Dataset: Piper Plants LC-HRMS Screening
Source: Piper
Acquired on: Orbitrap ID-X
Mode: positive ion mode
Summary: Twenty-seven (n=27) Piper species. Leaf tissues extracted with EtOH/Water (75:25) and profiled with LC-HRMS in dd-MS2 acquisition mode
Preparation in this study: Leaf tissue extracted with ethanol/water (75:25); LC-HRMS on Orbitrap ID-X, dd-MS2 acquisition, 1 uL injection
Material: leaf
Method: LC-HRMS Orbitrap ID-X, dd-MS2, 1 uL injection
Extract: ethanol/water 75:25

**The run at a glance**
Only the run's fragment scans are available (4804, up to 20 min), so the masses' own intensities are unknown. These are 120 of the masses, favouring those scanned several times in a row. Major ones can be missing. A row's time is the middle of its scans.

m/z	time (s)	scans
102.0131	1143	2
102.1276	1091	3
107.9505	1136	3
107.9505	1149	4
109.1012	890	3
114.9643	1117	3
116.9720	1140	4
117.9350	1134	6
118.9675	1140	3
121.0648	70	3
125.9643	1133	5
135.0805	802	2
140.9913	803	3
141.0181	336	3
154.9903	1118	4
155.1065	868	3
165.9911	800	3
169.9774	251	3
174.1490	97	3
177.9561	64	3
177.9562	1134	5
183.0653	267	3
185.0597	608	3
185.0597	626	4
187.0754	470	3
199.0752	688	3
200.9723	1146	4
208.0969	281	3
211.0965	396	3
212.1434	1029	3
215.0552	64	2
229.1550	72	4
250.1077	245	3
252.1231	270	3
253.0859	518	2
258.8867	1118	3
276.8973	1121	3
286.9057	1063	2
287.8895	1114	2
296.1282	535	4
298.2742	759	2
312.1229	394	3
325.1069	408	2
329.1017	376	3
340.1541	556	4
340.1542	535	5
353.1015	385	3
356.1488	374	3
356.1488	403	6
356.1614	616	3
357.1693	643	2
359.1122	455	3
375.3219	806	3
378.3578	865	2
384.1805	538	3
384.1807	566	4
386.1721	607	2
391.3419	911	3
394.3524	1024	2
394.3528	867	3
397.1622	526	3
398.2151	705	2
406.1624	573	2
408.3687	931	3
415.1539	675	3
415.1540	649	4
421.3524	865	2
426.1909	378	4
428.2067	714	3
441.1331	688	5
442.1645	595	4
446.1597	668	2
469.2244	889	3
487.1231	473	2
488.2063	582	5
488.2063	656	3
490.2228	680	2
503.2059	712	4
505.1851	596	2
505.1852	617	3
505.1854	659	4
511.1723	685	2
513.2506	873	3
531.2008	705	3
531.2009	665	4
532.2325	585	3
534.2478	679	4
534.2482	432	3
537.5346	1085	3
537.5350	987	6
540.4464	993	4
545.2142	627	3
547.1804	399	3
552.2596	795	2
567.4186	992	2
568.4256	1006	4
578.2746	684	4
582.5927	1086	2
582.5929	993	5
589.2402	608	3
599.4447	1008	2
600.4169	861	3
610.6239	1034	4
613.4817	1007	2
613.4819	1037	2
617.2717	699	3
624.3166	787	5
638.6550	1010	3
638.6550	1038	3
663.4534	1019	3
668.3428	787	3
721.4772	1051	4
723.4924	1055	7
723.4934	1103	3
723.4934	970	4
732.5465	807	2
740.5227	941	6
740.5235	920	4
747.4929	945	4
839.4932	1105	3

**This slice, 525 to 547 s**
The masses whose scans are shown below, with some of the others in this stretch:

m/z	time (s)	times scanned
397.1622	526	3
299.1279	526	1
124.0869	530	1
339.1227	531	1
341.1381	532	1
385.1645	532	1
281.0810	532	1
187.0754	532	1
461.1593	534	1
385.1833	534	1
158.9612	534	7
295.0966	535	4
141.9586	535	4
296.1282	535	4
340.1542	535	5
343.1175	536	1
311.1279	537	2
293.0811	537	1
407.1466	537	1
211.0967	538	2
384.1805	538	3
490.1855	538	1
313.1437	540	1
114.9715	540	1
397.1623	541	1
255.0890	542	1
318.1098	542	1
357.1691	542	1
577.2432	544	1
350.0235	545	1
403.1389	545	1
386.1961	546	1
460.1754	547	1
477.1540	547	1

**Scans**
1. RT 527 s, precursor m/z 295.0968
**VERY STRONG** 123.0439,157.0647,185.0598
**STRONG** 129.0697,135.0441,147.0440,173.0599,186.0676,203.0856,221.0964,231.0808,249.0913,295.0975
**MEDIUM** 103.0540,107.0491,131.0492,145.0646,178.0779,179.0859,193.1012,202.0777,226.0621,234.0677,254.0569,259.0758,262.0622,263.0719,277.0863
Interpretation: The ion is C18H15O4+. Estimated probability 1.00.
Annotated peaks: 295.0975 C18H15O4+ (precursor); 249.0913 C17H13O2+ (CH2O2 lost); 234.0677 C16H10O2+•; 231.0808 C17H11O+ (CH2O2 + H2O lost); 221.0964 C16H13O+ (C2H2O3 lost); 203.0856 C16H11+ (C2H4O4 lost); 193.1012 C15H13+ (C3H2O4 lost); 186.0676 C12H10O2+•; 185.0598 C12H9O2+ (C6H6O2 lost); 179.0859 C14H11+ (C4H4O4 lost); 173.0599 C11H9O2+ (C7H6O2 lost); 157.0647 C11H9O+ (C7H6O3 lost); 147.0440 C9H7O2+ (C9H8O2 lost); 145.0646 C10H9O+ (C8H6O3 lost); 135.0441 C8H7O2+ (C10H8O2 lost); 131.0492 C9H7O+ (C9H8O3 lost); 129.0697 C10H9+ (C8H6O4 lost); 123.0439 C7H7O2+ (C11H8O2 lost); 107.0491 C7H7O+ (C11H8O3 lost); 103.0540 C8H7+ (C10H8O4 lost)

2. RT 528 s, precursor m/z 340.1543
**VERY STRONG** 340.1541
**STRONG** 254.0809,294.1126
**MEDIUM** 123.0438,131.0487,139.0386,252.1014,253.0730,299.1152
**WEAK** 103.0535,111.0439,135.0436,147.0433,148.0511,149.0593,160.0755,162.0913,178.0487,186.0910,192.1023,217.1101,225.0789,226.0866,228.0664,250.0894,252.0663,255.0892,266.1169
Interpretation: C20H22NO4+; most likely C20H21NO4 as [M+H]+. No structure assigned. Estimated probability 0.90.
Annotated peaks: 340.1541 C20H22NO4+ (precursor); 299.1152 C17H17NO4+•; 294.1126 C18H16NO3+ (C2H6O lost); 266.1169 C17H16NO2+ (C3H6O2 lost); 254.0809 C15H12NO3+ (C5H10O lost); 253.0730 C15H11NO3+•; 252.1014 C16H14NO2+ (C4H8O2 lost); 226.0866 C14H12NO2+ (C6H10O2 lost); 225.0789 C14H11NO2+•; 192.1023 C11H14NO2+ (C9H8O2 lost); 186.0910 C12H12NO+ (C8H10O3 lost); 178.0487 C9H8NO3+ (C11H14O lost); 162.0913 C10H12NO+ (C10H10O3 lost); 160.0755 C10H10NO+ (C10H12O3 lost); 149.0593 C9H9O2+ (C11H13NO2 lost); 147.0433 C9H7O2+ (C11H15NO2 lost); 139.0386 C7H7O3+; 135.0436 C8H7O2+; 131.0487 C9H7O+; 123.0438 C7H7O2+; 111.0439 C6H7O2+; 103.0535 C8H7+

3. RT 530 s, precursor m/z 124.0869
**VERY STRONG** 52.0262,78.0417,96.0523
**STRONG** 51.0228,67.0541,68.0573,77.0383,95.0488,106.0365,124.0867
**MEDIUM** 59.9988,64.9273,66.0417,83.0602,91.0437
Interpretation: By mass alone: 95.0488 C6H7O+, 83.0602 C4H7N2+, 77.0383 C6H5+, 67.0541 C5H7+, 51.0228 C4H3+. Formula: undetermined. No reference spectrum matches.

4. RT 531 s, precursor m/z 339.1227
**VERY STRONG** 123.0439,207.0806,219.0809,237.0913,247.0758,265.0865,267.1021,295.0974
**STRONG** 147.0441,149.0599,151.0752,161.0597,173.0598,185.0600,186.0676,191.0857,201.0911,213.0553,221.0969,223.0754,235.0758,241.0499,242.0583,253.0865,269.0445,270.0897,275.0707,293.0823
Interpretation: The ion is C20H19O5+. Estimated probability 0.91.
Annotated peaks: 269.0445 C15H9O5+ (C5H10 lost); 247.0758 C17H11O2+ (C3H8O3 lost); 241.0499 C14H9O4+ (C6H10O lost); 237.0913 C16H13O2+ (C4H6O3 lost); 235.0758 C16H11O2+ (C4H8O3 lost); 223.0754 C15H11O2+ (C5H8O3 lost); 219.0809 C16H11O+ (C4H8O4 lost); 207.0806 C15H11O+ (C5H8O4 lost); 201.0911 C13H13O2+ (C7H6O3 lost); 191.0857 C15H11+ (C5H8O5 lost); 186.0676 C12H10O2+•; 185.0600 C12H9O2+ (C8H10O3 lost); 173.0598 C11H9O2+ (C9H10O3 lost); 161.0597 C10H9O2+ (C10H10O3 lost); 151.0752 C9H11O2+ (C11H8O3 lost); 149.0599 C9H9O2+ (C11H10O3 lost); 147.0441 C9H7O2+ (C11H12O3 lost); 123.0439 C7H7O2+

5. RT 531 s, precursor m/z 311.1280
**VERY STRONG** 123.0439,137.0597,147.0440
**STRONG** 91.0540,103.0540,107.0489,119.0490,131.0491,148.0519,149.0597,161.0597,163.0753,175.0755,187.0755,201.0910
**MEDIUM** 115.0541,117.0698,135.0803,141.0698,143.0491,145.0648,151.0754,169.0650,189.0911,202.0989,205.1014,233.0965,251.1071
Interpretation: The ion is C19H19O4+. Estimated probability 1.00.
Annotated peaks: 233.0965 C17H13O+ (C2H6O3 lost); 205.1014 C16H13+ (C3H6O4 lost); 202.0989 C13H14O2+•; 201.0910 C13H13O2+ (C6H6O2 lost); 189.0911 C12H13O2+ (C7H6O2 lost); 187.0755 C12H11O2+ (C7H8O2 lost); 175.0755 C11H11O2+ (C8H8O2 lost); 169.0650 C12H9O+ (C7H10O3 lost); 163.0753 C10H11O2+ (C9H8O2 lost); 161.0597 C10H9O2+ (C9H10O2 lost); 151.0754 C9H11O2+ (C10H8O2 lost); 149.0597 C9H9O2+ (C10H10O2 lost); 148.0519 C9H8O2+•; 147.0440 C9H7O2+ (C10H12O2 lost); 145.0648 C10H9O+ (C9H10O3 lost); 143.0491 C10H7O+ (C9H12O3 lost); 141.0698 C11H9+ (C8H10O4 lost); 137.0597 C8H9O2+ (C11H10O2 lost); 135.0803 C9H11O+ (C10H8O3 lost); 131.0491 C9H7O+ (C10H12O3 lost); 123.0439 C7H7O2+ (C12H12O2 lost); 119.0490 C8H7O+ (C11H12O3 lost); 117.0698 C9H9+ (C10H10O4 lost); 115.0541 C9H7+ (C10H12O4 lost); 107.0489 C7H7O+; 103.0540 C8H7+; 91.0540 C7H7+

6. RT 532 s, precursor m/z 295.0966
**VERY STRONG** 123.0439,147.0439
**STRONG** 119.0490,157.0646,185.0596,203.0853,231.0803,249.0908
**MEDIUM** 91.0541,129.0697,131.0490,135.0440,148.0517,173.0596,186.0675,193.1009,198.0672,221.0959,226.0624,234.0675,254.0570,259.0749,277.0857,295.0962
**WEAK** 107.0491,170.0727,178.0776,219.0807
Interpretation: The ion is C18H15O4+. Estimated probability 1.00.
Annotated peaks: 295.0962 C18H15O4+ (precursor); 277.0857 C18H13O3+ (H2O lost); 259.0749 C18H11O2+ (2 H2O lost); 249.0908 C17H13O2+ (CH2O2 lost); 231.0803 C17H11O+ (CH2O2 + H2O lost); 221.0959 C16H13O+ (C2H2O3 lost); 203.0853 C16H11+ (C2H4O4 lost); 193.1009 C15H13+ (C3H2O4 lost); 185.0596 C12H9O2+ (C6H6O2 lost); 173.0596 C11H9O2+ (C7H6O2 lost); 157.0646 C11H9O+ (C7H6O3 lost); 147.0439 C9H7O2+ (C9H8O2 lost); 135.0440 C8H7O2+ (C10H8O2 lost); 131.0490 C9H7O+ (C9H8O3 lost); 129.0697 C10H9+ (C8H6O4 lost); 123.0439 C7H7O2+ (C11H8O2 lost); 119.0490 C8H7O+ (C10H8O3 lost); 91.0541 C7H7+

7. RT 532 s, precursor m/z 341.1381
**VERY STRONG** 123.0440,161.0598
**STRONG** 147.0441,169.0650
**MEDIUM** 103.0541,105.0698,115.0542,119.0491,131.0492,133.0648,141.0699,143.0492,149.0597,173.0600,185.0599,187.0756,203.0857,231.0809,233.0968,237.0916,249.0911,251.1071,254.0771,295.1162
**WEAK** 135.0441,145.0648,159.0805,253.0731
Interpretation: The ion is C20H21O5+. Estimated probability 0.93.
Annotated peaks: 249.0911 C17H13O2+ (C3H8O3 lost); 231.0809 C17H11O+; 203.0857 C16H11+ (C4H10O5 lost); 187.0756 C12H11O2+ (C8H10O3 lost); 185.0599 C12H9O2+ (C8H12O3 lost); 173.0600 C11H9O2+ (C9H12O3 lost); 169.0650 C12H9O+ (C8H12O4 lost); 161.0598 C10H9O2+ (C10H12O3 lost); 149.0597 C9H9O2+ (C11H12O3 lost); 147.0441 C9H7O2+ (C11H14O3 lost); 143.0492 C10H7O+ (C10H14O4 lost); 141.0699 C11H9+; 133.0648 C9H9O+; 131.0492 C9H7O+; 123.0440 C7H7O2+; 119.0491 C8H7O+; 115.0542 C9H7+; 105.0698 C8H9+; 103.0541 C8H7+

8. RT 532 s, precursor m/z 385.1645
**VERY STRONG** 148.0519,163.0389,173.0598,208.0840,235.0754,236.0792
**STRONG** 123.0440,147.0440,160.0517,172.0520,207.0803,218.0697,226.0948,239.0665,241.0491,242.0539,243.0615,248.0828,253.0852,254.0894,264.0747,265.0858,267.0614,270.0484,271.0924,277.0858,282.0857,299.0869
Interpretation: Ion formula probably C22H25O6+. Estimated probability 0.60.
Annotated peaks: 265.0858 C17H13O3+ (C5H12O3 lost); 253.0852 C16H13O3+ (C6H12O3 lost); 248.0828 C17H12O2+•; 241.0491 C14H9O4+ (C8H16O2 lost); 235.0754 C16H11O2+ (C6H14O4 lost); 207.0803 C15H11O+ (C7H14O5 lost); 173.0598 C11H9O2+; 172.0520 C11H8O2+•; 163.0389 C9H7O3+; 160.0517 C10H8O2+•; 148.0519 C9H8O2+•; 147.0440 C9H7O2+; 123.0440 C7H7O2+

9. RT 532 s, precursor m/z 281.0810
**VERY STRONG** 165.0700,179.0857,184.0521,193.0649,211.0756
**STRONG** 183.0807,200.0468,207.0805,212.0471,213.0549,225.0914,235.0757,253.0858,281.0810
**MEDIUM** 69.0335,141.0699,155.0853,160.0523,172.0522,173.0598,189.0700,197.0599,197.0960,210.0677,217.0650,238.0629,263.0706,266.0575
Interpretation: C17H13O4+; most likely C17H12O4 as [M+H]+. No structure assigned. Estimated probability 0.87.
Annotated peaks: 281.0810 C17H13O4+ (precursor); 263.0706 C17H11O3+ (H2O lost); 253.0858 C16H13O3+ (CO lost); 235.0757 C16H11O2+ (CH2O2 lost); 225.0914 C15H13O2+ (C2O2 lost); 217.0650 C16H9O+ (CH2O2 + H2O lost); 213.0549 C13H9O3+ (C4H4O lost); 212.0471 C13H8O3+•; 211.0756 C14H11O2+ (C3H2O2 lost); 210.0677 C14H10O2+•; 207.0805 C15H11O+ (C2H2O3 lost); 200.0468 C12H8O3+•; 197.0960 C14H13O+ (C3O3 lost); 197.0599 C13H9O2+ (C4H4O2 lost); 193.0649 C14H9O+ (C3H4O3 lost); 189.0700 C15H9+ (C2H4O4 lost); 184.0521 C12H8O2+•; 183.0807 C13H11O+ (C4H2O3 lost); 179.0857 C14H11+ (C3H2O4 lost); 173.0598 C11H9O2+ (C6H4O2 lost); 165.0700 C13H9+ (C4H4O4 lost); 141.0699 C11H9+ (C6H4O4 lost); 69.0335 C4H5O+

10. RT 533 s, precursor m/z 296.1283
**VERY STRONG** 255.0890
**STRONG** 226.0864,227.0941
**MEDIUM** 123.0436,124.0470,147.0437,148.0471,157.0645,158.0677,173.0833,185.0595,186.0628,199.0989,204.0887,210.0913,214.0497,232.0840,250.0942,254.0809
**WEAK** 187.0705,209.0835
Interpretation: C18H18NO3+; most likely C18H17NO3 as [M+H]+. No structure assigned. Estimated probability 0.91.
Annotated peaks: 255.0890 C15H13NO3+•; 254.0809 C15H12NO3+ (C3H6 lost); 227.0941 C14H13NO2+•; 226.0864 C14H12NO2+ (C4H6O lost); 214.0497 C12H8NO3+ (C6H10 lost); 210.0913 C14H12NO+ (C4H6O2 lost); 199.0989 C13H13NO+•; 185.0595 C12H9O2+ (C6H9NO lost); 157.0645 C11H9O+ (C7H9NO2 lost); 147.0437 C9H7O2+ (C9H11NO lost); 123.0436 C7H7O2+ (C11H11NO lost)

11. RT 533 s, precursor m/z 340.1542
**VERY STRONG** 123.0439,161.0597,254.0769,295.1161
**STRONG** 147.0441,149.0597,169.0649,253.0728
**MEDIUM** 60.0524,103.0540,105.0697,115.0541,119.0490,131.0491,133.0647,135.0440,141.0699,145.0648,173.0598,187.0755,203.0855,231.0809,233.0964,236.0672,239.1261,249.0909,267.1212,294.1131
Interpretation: Ion formula probably C20H22NO4+. Estimated probability 0.76.
Annotated peaks: 253.0728 C15H11NO3+•; 249.0909 C17H13O2+ (C3H9NO2 lost); 233.0964 C17H13O+ (C3H9NO3 lost); 231.0809 C17H11O+; 203.0855 C16H11+ (C4H11NO4 lost); 187.0755 C12H11O2+ (C8H11NO2 lost); 173.0598 C11H9O2+ (C9H13NO2 lost); 169.0649 C12H9O+ (C8H13NO3 lost); 161.0597 C10H9O2+ (C10H13NO2 lost); 149.0597 C9H9O2+ (C11H13NO2 lost); 147.0441 C9H7O2+ (C11H15NO2 lost); 145.0648 C10H9O+ (C10H13NO3 lost); 141.0699 C11H9+ (C9H13NO4 lost); 135.0440 C8H7O2+; 133.0647 C9H9O+; 131.0491 C9H7O+; 123.0439 C7H7O2+; 119.0490 C8H7O+; 115.0541 C9H7+; 105.0697 C8H9+; 103.0540 C8H7+

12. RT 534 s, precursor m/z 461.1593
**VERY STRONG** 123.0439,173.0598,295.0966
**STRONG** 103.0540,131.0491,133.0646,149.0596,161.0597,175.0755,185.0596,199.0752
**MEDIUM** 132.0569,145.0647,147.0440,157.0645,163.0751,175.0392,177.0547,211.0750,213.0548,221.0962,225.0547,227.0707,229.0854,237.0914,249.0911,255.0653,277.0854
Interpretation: The ion is C27H25O7+. Estimated probability 0.94.
Annotated peaks: 295.0966 C18H15O4+ (C9H10O3 lost); 277.0854 C18H13O3+ (C9H12O4 lost); 255.0653 C15H11O4+; 249.0911 C17H13O2+; 237.0914 C16H13O2+; 229.0854 C14H13O3+; 227.0707 C14H11O3+; 225.0547 C14H9O3+; 221.0962 C16H13O+; 213.0548 C13H9O3+; 211.0750 C14H11O2+; 199.0752 C13H11O2+; 185.0596 C12H9O2+; 177.0547 C10H9O3+; 175.0755 C11H11O2+; 175.0392 C10H7O3+; 173.0598 C11H9O2+; 163.0751 C10H11O2+; 161.0597 C10H9O2+; 157.0645 C11H9O+; 149.0596 C9H9O2+; 147.0440 C9H7O2+; 145.0647 C10H9O+; 133.0646 C9H9O+; 131.0491 C9H7O+; 123.0439 C7H7O2+; 103.0540 C8H7+

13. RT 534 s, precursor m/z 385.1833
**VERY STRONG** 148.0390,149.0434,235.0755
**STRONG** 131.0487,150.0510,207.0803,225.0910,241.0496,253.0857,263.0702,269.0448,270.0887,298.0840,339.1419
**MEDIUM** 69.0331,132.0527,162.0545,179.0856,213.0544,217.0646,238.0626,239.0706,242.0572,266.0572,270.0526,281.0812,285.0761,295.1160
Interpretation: C22H26NO5+; most likely C22H25NO5 as [M+H]+. No structure assigned. The selected precursor is its M+1 isotope peak. Estimated probability 0.77.

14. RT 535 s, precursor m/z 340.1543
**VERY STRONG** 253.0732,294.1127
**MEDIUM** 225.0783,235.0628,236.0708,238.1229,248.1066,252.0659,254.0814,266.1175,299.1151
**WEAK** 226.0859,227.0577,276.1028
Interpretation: The ion is C20H22NO4+. Estimated probability 1.00.
Annotated peaks: 299.1151 C17H17NO4+•; 294.1127 C18H16NO3+ (C2H6O lost); 266.1175 C17H16NO2+ (C3H6O2 lost); 254.0814 C15H12NO3+ (C5H10O lost); 253.0732 C15H11NO3+•; 252.0659 C15H10NO3+ (C5H12O lost); 248.1066 C17H14NO+ (C3H8O3 lost); 238.1229 C16H16NO+ (C4H6O3 lost); 236.0708 C15H10NO2+ (C5H12O2 lost); 235.0628 C15H9NO2+•

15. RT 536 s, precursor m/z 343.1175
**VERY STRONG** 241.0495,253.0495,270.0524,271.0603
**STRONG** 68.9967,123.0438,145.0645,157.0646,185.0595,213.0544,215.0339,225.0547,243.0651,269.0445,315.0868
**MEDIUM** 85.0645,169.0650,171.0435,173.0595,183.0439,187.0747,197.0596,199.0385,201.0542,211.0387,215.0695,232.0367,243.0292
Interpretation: The ion is C19H19O6+. Estimated probability 0.93.
Annotated peaks: 271.0603 C15H11O5+ (C4H8O lost); 270.0524 C15H10O5+•; 269.0445 C15H9O5+ (C4H10O lost); 253.0495 C15H9O4+ (C4H10O2 lost); 243.0651 C14H11O4+ (C5H8O2 lost); 243.0292 C13H7O5+ (C6H12O lost); 241.0495 C14H9O4+ (C5H10O2 lost); 225.0547 C14H9O3+ (C5H10O3 lost); 215.0695 C13H11O3+ (C6H8O3 lost); 215.0339 C12H7O4+ (C7H12O2 lost); 213.0544 C13H9O3+ (C6H10O3 lost); 211.0387 C13H7O3+ (C6H12O3 lost); 201.0542 C12H9O3+ (C7H10O3 lost); 199.0385 C12H7O3+ (C7H12O3 lost); 197.0596 C13H9O2+ (C6H10O4 lost); 187.0747 C12H11O2+ (C7H8O4 lost); 185.0595 C12H9O2+ (C7H10O4 lost); 183.0439 C12H7O2+ (C7H12O4 lost); 173.0595 C11H9O2+ (C8H10O4 lost); 171.0435 C11H7O2+ (C8H12O4 lost); 169.0650 C12H9O+ (C7H10O5 lost); 157.0646 C11H9O+ (C8H10O5 lost); 145.0645 C10H9O+ (C9H10O5 lost); 123.0438 C7H7O2+; 85.0645 C5H9O+; 68.9967 C3HO2+

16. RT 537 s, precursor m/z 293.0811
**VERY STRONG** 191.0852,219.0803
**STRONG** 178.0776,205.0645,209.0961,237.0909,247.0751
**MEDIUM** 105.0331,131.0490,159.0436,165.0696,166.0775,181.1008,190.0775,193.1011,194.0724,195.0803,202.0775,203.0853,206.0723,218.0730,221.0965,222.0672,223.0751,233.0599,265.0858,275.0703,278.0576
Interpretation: The ion is C18H13O4+. Estimated probability 1.00.
Annotated peaks: 275.0703 C18H11O3+ (H2O lost); 265.0858 C17H13O3+ (CO lost); 247.0751 C17H11O2+ (CH2O2 lost); 237.0909 C16H13O2+ (C2O2 lost); 233.0599 C16H9O2+ (C2H4O2 lost); 223.0751 C15H11O2+ (C3H2O2 lost); 221.0965 C16H13O+ (C2O3 lost); 219.0803 C16H11O+ (C2H2O3 lost); 209.0961 C15H13O+ (C3O3 lost); 205.0645 C15H9O+ (C3H4O3 lost); 203.0853 C16H11+ (C2H2O4 lost); 202.0775 C16H10+•; 195.0803 C14H11O+ (C4H2O3 lost); 193.1011 C15H13+ (C3O4 lost); 191.0852 C15H11+ (C3H2O4 lost); 190.0775 C15H10+•; 178.0776 C14H10+•; 165.0696 C13H9+ (C5H4O4 lost); 159.0436 C10H7O2+ (C8H6O2 lost); 131.0490 C9H7O+ (C9H6O3 lost); 105.0331 C7H5O+ (C11H8O3 lost)

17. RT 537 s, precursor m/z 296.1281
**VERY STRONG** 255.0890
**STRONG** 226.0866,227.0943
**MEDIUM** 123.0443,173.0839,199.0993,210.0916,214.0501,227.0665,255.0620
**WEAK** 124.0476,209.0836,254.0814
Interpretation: C18H18NO3+; most likely C18H17NO3 as [M+H]+. No structure assigned. Estimated probability 0.95.
Annotated peaks: 255.0890 C15H13NO3+•; 227.0943 C14H13NO2+•; 226.0866 C14H12NO2+ (C4H6O lost); 214.0501 C12H8NO3+ (C6H10 lost); 210.0916 C14H12NO+ (C4H6O2 lost); 199.0993 C13H13NO+•; 123.0443 C7H7O2+ (C11H11NO lost)

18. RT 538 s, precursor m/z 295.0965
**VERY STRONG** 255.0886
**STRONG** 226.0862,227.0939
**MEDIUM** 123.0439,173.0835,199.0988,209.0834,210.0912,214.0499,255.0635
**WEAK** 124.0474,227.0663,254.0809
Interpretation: The ion is C18H15O4+. Possibly formed in the source. Much of the strong signal is not assigned to this ion.

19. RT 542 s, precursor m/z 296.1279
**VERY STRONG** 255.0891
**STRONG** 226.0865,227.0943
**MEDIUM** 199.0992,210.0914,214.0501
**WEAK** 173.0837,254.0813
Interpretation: C18H18NO3+; most likely C18H17NO3 as [M+H]+. No structure assigned. Estimated probability 0.96.
Annotated peaks: 255.0891 C15H13NO3+•; 227.0943 C14H13NO2+•; 226.0865 C14H12NO2+ (C4H6O lost); 214.0501 C12H8NO3+ (C6H10 lost); 210.0914 C14H12NO+ (C4H6O2 lost)

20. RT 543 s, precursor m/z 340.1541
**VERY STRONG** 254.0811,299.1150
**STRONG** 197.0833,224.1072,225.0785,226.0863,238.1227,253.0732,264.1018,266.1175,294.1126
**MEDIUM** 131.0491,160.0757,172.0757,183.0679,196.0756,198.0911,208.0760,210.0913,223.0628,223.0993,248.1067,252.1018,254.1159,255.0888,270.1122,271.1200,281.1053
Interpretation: The ion is C20H22NO4+. Estimated probability 0.97.
Annotated peaks: 299.1150 C17H17NO4+•; 294.1126 C18H16NO3+ (C2H6O lost); 270.1122 C16H16NO3+ (C4H6O lost); 266.1175 C17H16NO2+ (C3H6O2 lost); 264.1018 C17H14NO2+ (C3H8O2 lost); 255.0888 C15H13NO3+•; 254.0811 C15H12NO3+ (C5H10O lost); 253.0732 C15H11NO3+•; 252.1018 C16H14NO2+ (C4H8O2 lost); 248.1067 C17H14NO+ (C3H8O3 lost); 238.1227 C16H16NO+ (C4H6O3 lost); 226.0863 C14H12NO2+ (C6H10O2 lost); 225.0785 C14H11NO2+•; 224.1072 C15H14NO+ (C5H8O3 lost); 210.0913 C14H12NO+ (C6H10O3 lost); 208.0760 C14H10NO+ (C6H12O3 lost); 198.0911 C13H12NO+ (C7H10O3 lost); 197.0833 C13H11NO+•; 196.0756 C13H10NO+ (C7H12O3 lost); 183.0679 C12H9NO+•; 172.0757 C11H10NO+ (C9H12O3 lost); 160.0757 C10H10NO+ (C10H12O3 lost); 131.0491 C9H7O+

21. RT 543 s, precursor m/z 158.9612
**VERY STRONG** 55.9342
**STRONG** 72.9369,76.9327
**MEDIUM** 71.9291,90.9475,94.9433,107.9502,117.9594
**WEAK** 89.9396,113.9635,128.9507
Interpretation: Reads as inorganic or metal-containing ion. Estimated probability 0.80.

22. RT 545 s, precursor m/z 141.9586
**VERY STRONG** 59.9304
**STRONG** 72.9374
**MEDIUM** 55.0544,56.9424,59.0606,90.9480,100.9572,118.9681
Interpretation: Reads as inorganic or metal-containing ion. Estimated probability 0.80.

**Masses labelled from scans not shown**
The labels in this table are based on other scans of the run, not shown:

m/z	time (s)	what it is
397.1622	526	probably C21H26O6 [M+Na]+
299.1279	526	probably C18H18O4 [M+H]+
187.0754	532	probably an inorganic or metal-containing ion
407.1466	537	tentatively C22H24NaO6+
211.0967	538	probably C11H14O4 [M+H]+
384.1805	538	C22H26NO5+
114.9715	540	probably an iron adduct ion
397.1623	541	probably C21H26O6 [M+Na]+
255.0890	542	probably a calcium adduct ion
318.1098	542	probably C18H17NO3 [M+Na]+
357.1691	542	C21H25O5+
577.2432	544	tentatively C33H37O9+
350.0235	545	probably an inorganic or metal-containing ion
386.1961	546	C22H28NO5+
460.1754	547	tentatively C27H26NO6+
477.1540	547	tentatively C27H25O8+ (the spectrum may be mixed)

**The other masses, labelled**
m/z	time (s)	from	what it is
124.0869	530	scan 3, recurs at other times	unassigned (perhaps background, or a peak's tail)
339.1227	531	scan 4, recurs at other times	C20H19O5+ (perhaps background, or a peak's tail)
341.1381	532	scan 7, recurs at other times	C20H21O5+ (perhaps background, or a peak's tail)
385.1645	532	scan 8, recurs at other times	tentatively C22H25O6+ (perhaps background, or a peak's tail)
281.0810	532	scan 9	probably C17H12O4 [M+H]+
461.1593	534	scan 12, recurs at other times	C27H25O7+ (perhaps background, or a peak's tail)
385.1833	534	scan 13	perhaps an isotope peak of C22H26NO5+
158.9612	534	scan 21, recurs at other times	probably an inorganic or metal-containing ion (perhaps background, or a peak's tail)
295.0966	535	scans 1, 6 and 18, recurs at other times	C18H15O4+ (perhaps background, or a peak's tail)
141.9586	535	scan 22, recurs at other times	probably an inorganic or metal-containing ion (perhaps background, or a peak's tail)
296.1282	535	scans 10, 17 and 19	probably C18H17NO3 [M+H]+
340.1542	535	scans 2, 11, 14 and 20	probably C20H21NO4 [M+H]+
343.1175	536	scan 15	C19H19O6+
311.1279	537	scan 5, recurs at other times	C19H19O4+ (perhaps background, or a peak's tail)
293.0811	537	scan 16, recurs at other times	C18H13O4+ (perhaps background, or a peak's tail)
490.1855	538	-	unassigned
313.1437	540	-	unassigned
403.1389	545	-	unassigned